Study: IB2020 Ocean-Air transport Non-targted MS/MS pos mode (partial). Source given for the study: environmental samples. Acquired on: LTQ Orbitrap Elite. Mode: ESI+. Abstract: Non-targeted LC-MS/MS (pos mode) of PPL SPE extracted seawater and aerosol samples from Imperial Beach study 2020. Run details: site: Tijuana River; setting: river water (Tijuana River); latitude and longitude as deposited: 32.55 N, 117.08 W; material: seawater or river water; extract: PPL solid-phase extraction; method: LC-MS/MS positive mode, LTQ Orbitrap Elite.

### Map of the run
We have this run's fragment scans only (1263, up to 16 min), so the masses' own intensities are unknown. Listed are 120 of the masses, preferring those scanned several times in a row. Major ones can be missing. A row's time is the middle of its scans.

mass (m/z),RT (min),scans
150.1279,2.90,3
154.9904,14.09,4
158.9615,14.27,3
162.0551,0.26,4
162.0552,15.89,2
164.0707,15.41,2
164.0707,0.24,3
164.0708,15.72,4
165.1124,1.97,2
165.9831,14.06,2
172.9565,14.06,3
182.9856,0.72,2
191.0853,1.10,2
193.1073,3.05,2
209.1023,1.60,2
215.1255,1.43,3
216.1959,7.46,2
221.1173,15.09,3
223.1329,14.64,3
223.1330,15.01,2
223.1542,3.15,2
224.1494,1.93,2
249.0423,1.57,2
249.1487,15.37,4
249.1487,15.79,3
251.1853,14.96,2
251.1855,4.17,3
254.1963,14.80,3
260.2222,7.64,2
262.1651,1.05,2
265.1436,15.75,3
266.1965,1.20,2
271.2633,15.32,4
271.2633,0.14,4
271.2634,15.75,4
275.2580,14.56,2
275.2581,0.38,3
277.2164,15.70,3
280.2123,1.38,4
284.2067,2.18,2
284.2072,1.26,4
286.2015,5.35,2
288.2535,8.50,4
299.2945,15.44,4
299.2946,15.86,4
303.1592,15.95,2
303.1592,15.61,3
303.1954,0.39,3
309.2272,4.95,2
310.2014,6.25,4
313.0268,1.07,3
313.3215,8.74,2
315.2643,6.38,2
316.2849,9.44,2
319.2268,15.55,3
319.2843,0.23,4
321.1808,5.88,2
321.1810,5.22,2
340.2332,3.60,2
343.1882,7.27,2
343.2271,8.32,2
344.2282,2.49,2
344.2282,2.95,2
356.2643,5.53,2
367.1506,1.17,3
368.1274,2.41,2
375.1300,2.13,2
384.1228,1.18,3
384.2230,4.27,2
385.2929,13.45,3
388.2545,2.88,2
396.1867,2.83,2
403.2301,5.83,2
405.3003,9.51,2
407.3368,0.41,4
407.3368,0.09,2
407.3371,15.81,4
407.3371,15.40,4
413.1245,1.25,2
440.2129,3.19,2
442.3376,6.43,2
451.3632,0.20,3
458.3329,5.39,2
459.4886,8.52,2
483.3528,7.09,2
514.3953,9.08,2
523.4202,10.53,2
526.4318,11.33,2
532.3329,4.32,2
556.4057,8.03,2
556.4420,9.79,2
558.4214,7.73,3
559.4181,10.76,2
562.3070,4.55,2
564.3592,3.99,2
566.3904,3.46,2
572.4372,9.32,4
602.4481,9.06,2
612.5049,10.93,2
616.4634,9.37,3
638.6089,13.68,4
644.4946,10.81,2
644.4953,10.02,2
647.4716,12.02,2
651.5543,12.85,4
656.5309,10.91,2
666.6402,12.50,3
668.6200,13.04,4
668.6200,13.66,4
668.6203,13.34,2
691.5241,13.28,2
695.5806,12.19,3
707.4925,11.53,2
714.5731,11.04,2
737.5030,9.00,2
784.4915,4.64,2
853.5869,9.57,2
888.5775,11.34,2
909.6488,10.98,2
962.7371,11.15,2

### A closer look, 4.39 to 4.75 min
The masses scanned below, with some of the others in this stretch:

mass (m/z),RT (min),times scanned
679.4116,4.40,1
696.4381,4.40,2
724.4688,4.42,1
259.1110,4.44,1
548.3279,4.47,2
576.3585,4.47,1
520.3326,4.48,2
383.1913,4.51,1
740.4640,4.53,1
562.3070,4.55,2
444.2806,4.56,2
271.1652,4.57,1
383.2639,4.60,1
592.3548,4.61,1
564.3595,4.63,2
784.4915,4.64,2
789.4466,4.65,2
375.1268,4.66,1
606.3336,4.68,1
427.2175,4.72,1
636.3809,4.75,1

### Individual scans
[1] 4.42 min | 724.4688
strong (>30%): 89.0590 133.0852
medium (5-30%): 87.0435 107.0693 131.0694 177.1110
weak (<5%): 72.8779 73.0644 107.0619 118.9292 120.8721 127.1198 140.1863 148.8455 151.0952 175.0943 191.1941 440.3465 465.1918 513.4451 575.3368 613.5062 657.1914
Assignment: Ion formula probably C32H70NO16+. Estimated probability 0.59.
Structure candidates for C32H66O16 [M+NH4]+, most likely first: OCCOCCOCCOCCOCCOCCOCCOCCCCOCCOCCOCCOCCOCCOCCOCCO (in silico): 0.11; CCOCCOCCOCCOCCOCCOCCOCCOCCOCCOCCOCCOCCOCCOCCOCCO: 0.04; other: 0.85
Peak formulas, by exact mass: 87.0435: C4H7O2+; 89.0590: C4H9O2+; 107.0693: C4H11O3+; 131.0694: C6H11O3+; 133.0852: C6H13O3+; 177.1110: C8H17O4+

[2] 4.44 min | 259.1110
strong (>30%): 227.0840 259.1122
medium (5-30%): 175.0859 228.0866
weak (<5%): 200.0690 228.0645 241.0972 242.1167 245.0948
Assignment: Tentatively COC(=O)CCCCC1SCC2NC(=O)NC21 (C11H18N2O3S, [M+H]+). Estimated probability 0.59. Class: Biotin and derivatives.
Structure candidates for C11H18N2O3S [M+H]+, most likely first: COC(=O)CCCCC1SCC2NC(=O)NC21: 0.59; other: 0.41
Peak formulas, by exact mass: 175.0859: C10H11N2O+; 227.0840: C10H15N2O2S+ (CH4O lost); 259.1122: C11H19N2O3S+ precursor

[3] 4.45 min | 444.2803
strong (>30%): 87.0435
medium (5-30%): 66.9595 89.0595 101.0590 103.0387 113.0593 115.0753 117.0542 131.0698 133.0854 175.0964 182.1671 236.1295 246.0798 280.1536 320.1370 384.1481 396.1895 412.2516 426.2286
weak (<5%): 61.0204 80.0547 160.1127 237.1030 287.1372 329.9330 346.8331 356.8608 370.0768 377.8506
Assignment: C19H42NO10+; most likely C19H38O10 as [M+NH4]+. No structure assigned. Estimated probability 0.85.
Peak formulas, by exact mass: 87.0435: C4H7O2+; 89.0595: C4H9O2+; 101.0590: C5H9O2+; 103.0387: C4H7O3+; 113.0593: C6H9O2+; 115.0753: C6H11O2+; 117.0542: C5H9O3+; 131.0698: C6H11O3+; 133.0854: C6H13O3+; 175.0964: C8H15O4+; 412.2516: C18H38NO9+ (CH4O lost)

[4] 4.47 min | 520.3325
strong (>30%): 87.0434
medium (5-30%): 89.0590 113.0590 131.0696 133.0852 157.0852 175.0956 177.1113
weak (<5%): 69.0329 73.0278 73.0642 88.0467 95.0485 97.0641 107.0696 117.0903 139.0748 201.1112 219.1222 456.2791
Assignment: [M+NH4]+ of C22H46O12, probably undecaethylene glycol, OCCOCCOCCOCCOCCOCCOCCOCCOCCOCCOCCO. Estimated probability 0.71. Class: Organooxygen compounds.
Structure candidates for C22H46O12 [M+NH4]+, most likely first: undecaethylene glycol, OCCOCCOCCOCCOCCOCCOCCOCCOCCOCCOCCO: 0.71; other: 0.29
Peak formulas, by exact mass: 73.0278: C3H5O2+; 87.0434: C4H7O2+; 89.0590: C4H9O2+; 113.0590: C6H9O2+; 117.0903: C6H13O2+; 131.0696: C6H11O3+; 133.0852: C6H13O3+; 157.0852: C8H13O3+; 175.0956: C8H15O4+; 177.1113: C8H17O4+

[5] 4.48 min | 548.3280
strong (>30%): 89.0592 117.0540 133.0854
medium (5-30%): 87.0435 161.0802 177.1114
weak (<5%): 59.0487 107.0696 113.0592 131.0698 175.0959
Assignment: [M+NH4]+ of C23H46O13, probably COC(=O)COCCOCCOCCOCCOCCOCCOCCOCCOCCOCCO. Estimated probability 0.73. Class: Carboxylic acids and derivatives.
Structure candidates for C23H46O13 [M+NH4]+, most likely first: COC(=O)COCCOCCOCCOCCOCCOCCOCCOCCOCCOCCO: 0.73; O=C(O)CCOCCOCCOCCOCCOCCOCCOCCOCCOCCOCCO: 0.04; other: 0.23
Peak formulas, by exact mass: 87.0435: C4H7O2+; 89.0592: C4H9O2+; 117.0540: C5H9O3+; 133.0854: C6H13O3+; 161.0802: C7H13O4+; 177.1114: C8H17O4+

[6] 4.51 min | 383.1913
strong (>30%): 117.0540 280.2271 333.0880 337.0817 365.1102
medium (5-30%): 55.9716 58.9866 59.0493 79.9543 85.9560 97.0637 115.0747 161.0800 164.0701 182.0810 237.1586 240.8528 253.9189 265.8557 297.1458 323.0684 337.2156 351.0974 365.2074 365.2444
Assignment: Ion formula probably C16H31O10+.

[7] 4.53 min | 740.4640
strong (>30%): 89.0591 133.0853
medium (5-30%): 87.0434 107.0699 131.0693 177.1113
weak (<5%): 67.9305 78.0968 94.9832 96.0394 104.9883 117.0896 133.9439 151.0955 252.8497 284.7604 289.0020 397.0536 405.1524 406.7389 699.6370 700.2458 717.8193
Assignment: [M+NH4]+ of C32H66O17, probably HO-PEG16-OH, OCCOCCOCCOCCOCCOCCOCCOCCOCCOCCOCCOCCOCCOCCOCCOCCO. Estimated probability 0.83. Class: Organooxygen compounds.
Structure candidates for C32H66O17 [M+NH4]+, most likely first: HO-PEG16-OH, OCCOCCOCCOCCOCCOCCOCCOCCOCCOCCOCCOCCOCCOCCOCCOCCO: 0.83; other: 0.17
Peak formulas, by exact mass: 87.0434: C4H7O2+; 89.0591: C4H9O2+; 107.0699: C4H11O3+; 131.0693: C6H11O3+; 133.0853: C6H13O3+; 177.1113: C8H17O4+

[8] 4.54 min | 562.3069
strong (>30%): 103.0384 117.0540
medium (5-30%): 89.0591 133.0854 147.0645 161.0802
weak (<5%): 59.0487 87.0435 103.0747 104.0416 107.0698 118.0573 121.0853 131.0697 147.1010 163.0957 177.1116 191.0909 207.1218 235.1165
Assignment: Tentatively COC(=O)COCCOCCOCCOCCOCCOCCOCCOCCOCCOCC(=O)O (C23H44O14, [M+NH4]+). Estimated probability 0.63. Class: Carboxylic acids and derivatives.
Structure candidates for C23H44O14 [M+NH4]+, most likely first: COC(=O)COCCOCCOCCOCCOCCOCCOCCOCCOCCOCC(=O)O: 0.63; other: 0.37
Peak formulas, by exact mass: 59.0487: C3H7O+; 87.0435: C4H7O2+; 89.0591: C4H9O2+; 103.0384: C4H7O3+; 103.0747: C5H11O2+; 117.0540: C5H9O3+; 133.0854: C6H13O3+; 147.0645: C6H11O4+; 161.0802: C7H13O4+

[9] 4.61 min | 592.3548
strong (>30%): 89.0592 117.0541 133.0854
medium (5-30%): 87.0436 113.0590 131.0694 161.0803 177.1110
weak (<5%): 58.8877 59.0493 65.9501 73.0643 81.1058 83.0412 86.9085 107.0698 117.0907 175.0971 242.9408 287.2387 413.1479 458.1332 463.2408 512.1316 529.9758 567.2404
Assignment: [M+NH4]+ of C25H50O14, probably COC(=O)COCCOCCOCCOCCOCCOCCOCCOCCOCCOCCOCCO. Estimated probability 0.73. Class: Carboxylic acids and derivatives.
Structure candidates for C25H50O14 [M+NH4]+, most likely first: COC(=O)COCCOCCOCCOCCOCCOCCOCCOCCOCCOCCOCCO: 0.73; other: 0.27
Peak formulas, by exact mass: 59.0493: C3H7O+; 87.0436: C4H7O2+; 89.0592: C4H9O2+; 113.0590: C6H9O2+; 117.0541: C5H9O3+; 131.0694: C6H11O3+; 133.0854: C6H13O3+; 161.0803: C7H13O4+; 177.1110: C8H17O4+

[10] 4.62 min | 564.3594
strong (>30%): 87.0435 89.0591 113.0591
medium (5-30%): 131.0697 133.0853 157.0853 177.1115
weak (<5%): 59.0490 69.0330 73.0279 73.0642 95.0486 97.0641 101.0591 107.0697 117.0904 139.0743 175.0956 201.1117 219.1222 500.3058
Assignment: [M+NH4]+ of C24H50O13, probably dodecaethylene glycol, OCCOCCOCCOCCOCCOCCOCCOCCOCCOCCOCCOCCO. Estimated probability 0.86. Class: Organooxygen compounds.
Structure candidates for C24H50O13 [M+NH4]+, most likely first: dodecaethylene glycol, OCCOCCOCCOCCOCCOCCOCCOCCOCCOCCOCCOCCO: 0.86; other: 0.14
Peak formulas, by exact mass: 73.0279: C3H5O2+; 87.0435: C4H7O2+; 89.0591: C4H9O2+; 95.0486: C6H7O+; 113.0591: C6H9O2+; 117.0904: C6H13O2+; 131.0697: C6H11O3+; 133.0853: C6H13O3+; 157.0853: C8H13O3+; 175.0956: C8H15O4+; 177.1115: C8H17O4+

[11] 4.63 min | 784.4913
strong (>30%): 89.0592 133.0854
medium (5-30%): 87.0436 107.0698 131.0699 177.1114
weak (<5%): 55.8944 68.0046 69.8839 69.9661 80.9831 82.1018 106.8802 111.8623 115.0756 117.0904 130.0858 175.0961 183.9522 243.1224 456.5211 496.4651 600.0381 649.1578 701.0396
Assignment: [M+NH4]+ of C34H70O18, probably HO-PEG17-OH, OCCOCCOCCOCCOCCOCCOCCOCCOCCOCCOCCOCCOCCOCCOCCOCCOCCO. Estimated probability 0.87. Class: Organooxygen compounds.
Structure candidates for C34H70O18 [M+NH4]+, most likely first: HO-PEG17-OH, OCCOCCOCCOCCOCCOCCOCCOCCOCCOCCOCCOCCOCCOCCOCCOCCOCCO: 0.87; other: 0.13
Peak formulas, by exact mass: 87.0436: C4H7O2+; 89.0592: C4H9O2+; 107.0698: C4H11O3+; 131.0699: C6H11O3+; 133.0854: C6H13O3+; 177.1114: C8H17O4+

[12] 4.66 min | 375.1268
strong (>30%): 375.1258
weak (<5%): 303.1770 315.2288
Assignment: Ion formula C14H24NaO10+; adduct and structure open. Another ion of the same compound would help confirm this.

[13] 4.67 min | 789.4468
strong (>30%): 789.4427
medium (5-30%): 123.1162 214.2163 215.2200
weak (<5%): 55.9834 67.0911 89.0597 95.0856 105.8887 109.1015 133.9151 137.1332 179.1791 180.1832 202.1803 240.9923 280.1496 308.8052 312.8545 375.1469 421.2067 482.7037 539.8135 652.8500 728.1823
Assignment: Appears at about the same time as scan 11, and the two masses fit one molecule, C34H70O18, as [M+NH4]+ there and [M+Na]+ here. So this ion is probably C34H70NaO18+.

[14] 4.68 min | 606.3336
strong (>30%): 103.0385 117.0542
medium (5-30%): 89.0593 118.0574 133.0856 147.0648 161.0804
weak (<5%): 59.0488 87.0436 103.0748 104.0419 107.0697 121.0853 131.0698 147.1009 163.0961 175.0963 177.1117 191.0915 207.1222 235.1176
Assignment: [M+NH4]+ of C25H48O15, probably COC(=O)COCCOCCOCCOCCOCCOCCOCCOCCOCCOCCOCC(=O)O. Estimated probability 0.71. Class: Carboxylic acids and derivatives.
Structure candidates for C25H48O15 [M+NH4]+, most likely first: COC(=O)COCCOCCOCCOCCOCCOCCOCCOCCOCCOCCOCC(=O)O: 0.71; other: 0.29
Peak formulas, by exact mass: 59.0488: C3H7O+; 87.0436: C4H7O2+; 89.0593: C4H9O2+; 103.0385: C4H7O3+; 103.0748: C5H11O2+; 117.0542: C5H9O3+; 133.0856: C6H13O3+; 147.0648: C6H11O4+; 161.0804: C7H13O4+

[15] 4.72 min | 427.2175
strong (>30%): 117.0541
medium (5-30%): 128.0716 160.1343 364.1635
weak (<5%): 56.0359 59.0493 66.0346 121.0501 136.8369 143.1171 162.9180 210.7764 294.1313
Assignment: C18H35O11+; most likely C18H34O11 as [M+H]+. No structure assigned. A better scan would help confirm this. Estimated probability 0.72.
Structure candidates for C18H34O11 [M+H]+, most likely first: O=C(O)CCOCCOCCOCCOCCOCCOCCOCCC(=O)O: 0.11; COC(=O)COCCOCCOCCOCCOCCOCCOCC(=O)OC: 0.08; other: 0.81
Peak formulas, by exact mass: 59.0493: C3H7O+; 117.0541: C5H9O3+

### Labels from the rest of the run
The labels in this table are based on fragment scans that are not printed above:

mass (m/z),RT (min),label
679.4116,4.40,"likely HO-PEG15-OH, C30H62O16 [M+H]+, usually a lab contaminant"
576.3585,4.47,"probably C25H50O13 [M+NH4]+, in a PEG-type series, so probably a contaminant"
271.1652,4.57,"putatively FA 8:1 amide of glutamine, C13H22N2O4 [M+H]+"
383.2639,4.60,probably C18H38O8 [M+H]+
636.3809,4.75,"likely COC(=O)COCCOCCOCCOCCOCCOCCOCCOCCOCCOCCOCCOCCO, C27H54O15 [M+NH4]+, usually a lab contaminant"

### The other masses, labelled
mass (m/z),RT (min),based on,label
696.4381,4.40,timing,"probably [M+NH4]+ of the molecule that gives 679.4116 (likely HO-PEG15-OH), usually a lab contaminant"
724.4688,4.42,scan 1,"tentatively C32H70NO16+, in a PEG-type series, so probably a contaminant"
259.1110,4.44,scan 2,"tentatively COC(=O)CCCCC1SCC2NC(=O)NC21, C11H18N2O3S [M+H]+"
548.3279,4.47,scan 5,"likely COC(=O)COCCOCCOCCOCCOCCOCCOCCOCCOCCOCCO, C23H46O13 [M+NH4]+, usually a lab contaminant"
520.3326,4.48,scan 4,"likely undecaethylene glycol, C22H46O12 [M+NH4]+, usually a lab contaminant"
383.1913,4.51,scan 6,tentatively C16H31O10+
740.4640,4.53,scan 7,"likely HO-PEG16-OH, C32H66O17 [M+NH4]+, usually a lab contaminant"
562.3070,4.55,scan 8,"tentatively COC(=O)COCCOCCOCCOCCOCCOCCOCCOCCOCCOCC(=O)O, C23H44O14 [M+NH4]+, usually a lab contaminant"
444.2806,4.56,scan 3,"probably C19H38O10 [M+NH4]+, in a PEG-type series, so probably a contaminant"
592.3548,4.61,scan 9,"likely COC(=O)COCCOCCOCCOCCOCCOCCOCCOCCOCCOCCOCCO, C25H50O14 [M+NH4]+, usually a lab contaminant"
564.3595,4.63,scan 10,"likely dodecaethylene glycol, C24H50O13 [M+NH4]+, usually a lab contaminant"
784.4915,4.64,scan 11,"likely HO-PEG17-OH, C34H70O18 [M+NH4]+, usually a lab contaminant"
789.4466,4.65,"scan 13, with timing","probably [M+Na]+ of the molecule that gives 784.4915 (likely HO-PEG17-OH), usually a lab contaminant"
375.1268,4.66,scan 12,probably C14H24NaO10+
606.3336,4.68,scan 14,"likely COC(=O)COCCOCCOCCOCCOCCOCCOCCOCCOCCOCCOCC(=O)O, C25H48O15 [M+NH4]+, usually a lab contaminant"
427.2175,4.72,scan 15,probably C18H34O11 [M+H]+

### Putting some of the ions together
- At 4.40 min, 2 masses probably come from one molecule, likely HO-PEG15-OH (C30H62O16), usually a lab contaminant: 679.4116 [M+H]+ and 696.4381 [M+NH4]+.
- At 4.64 min, 2 masses probably come from one molecule, likely HO-PEG17-OH (C34H70O18), usually a lab contaminant: 784.4915 [M+NH4]+ and 789.4466 [M+Na]+.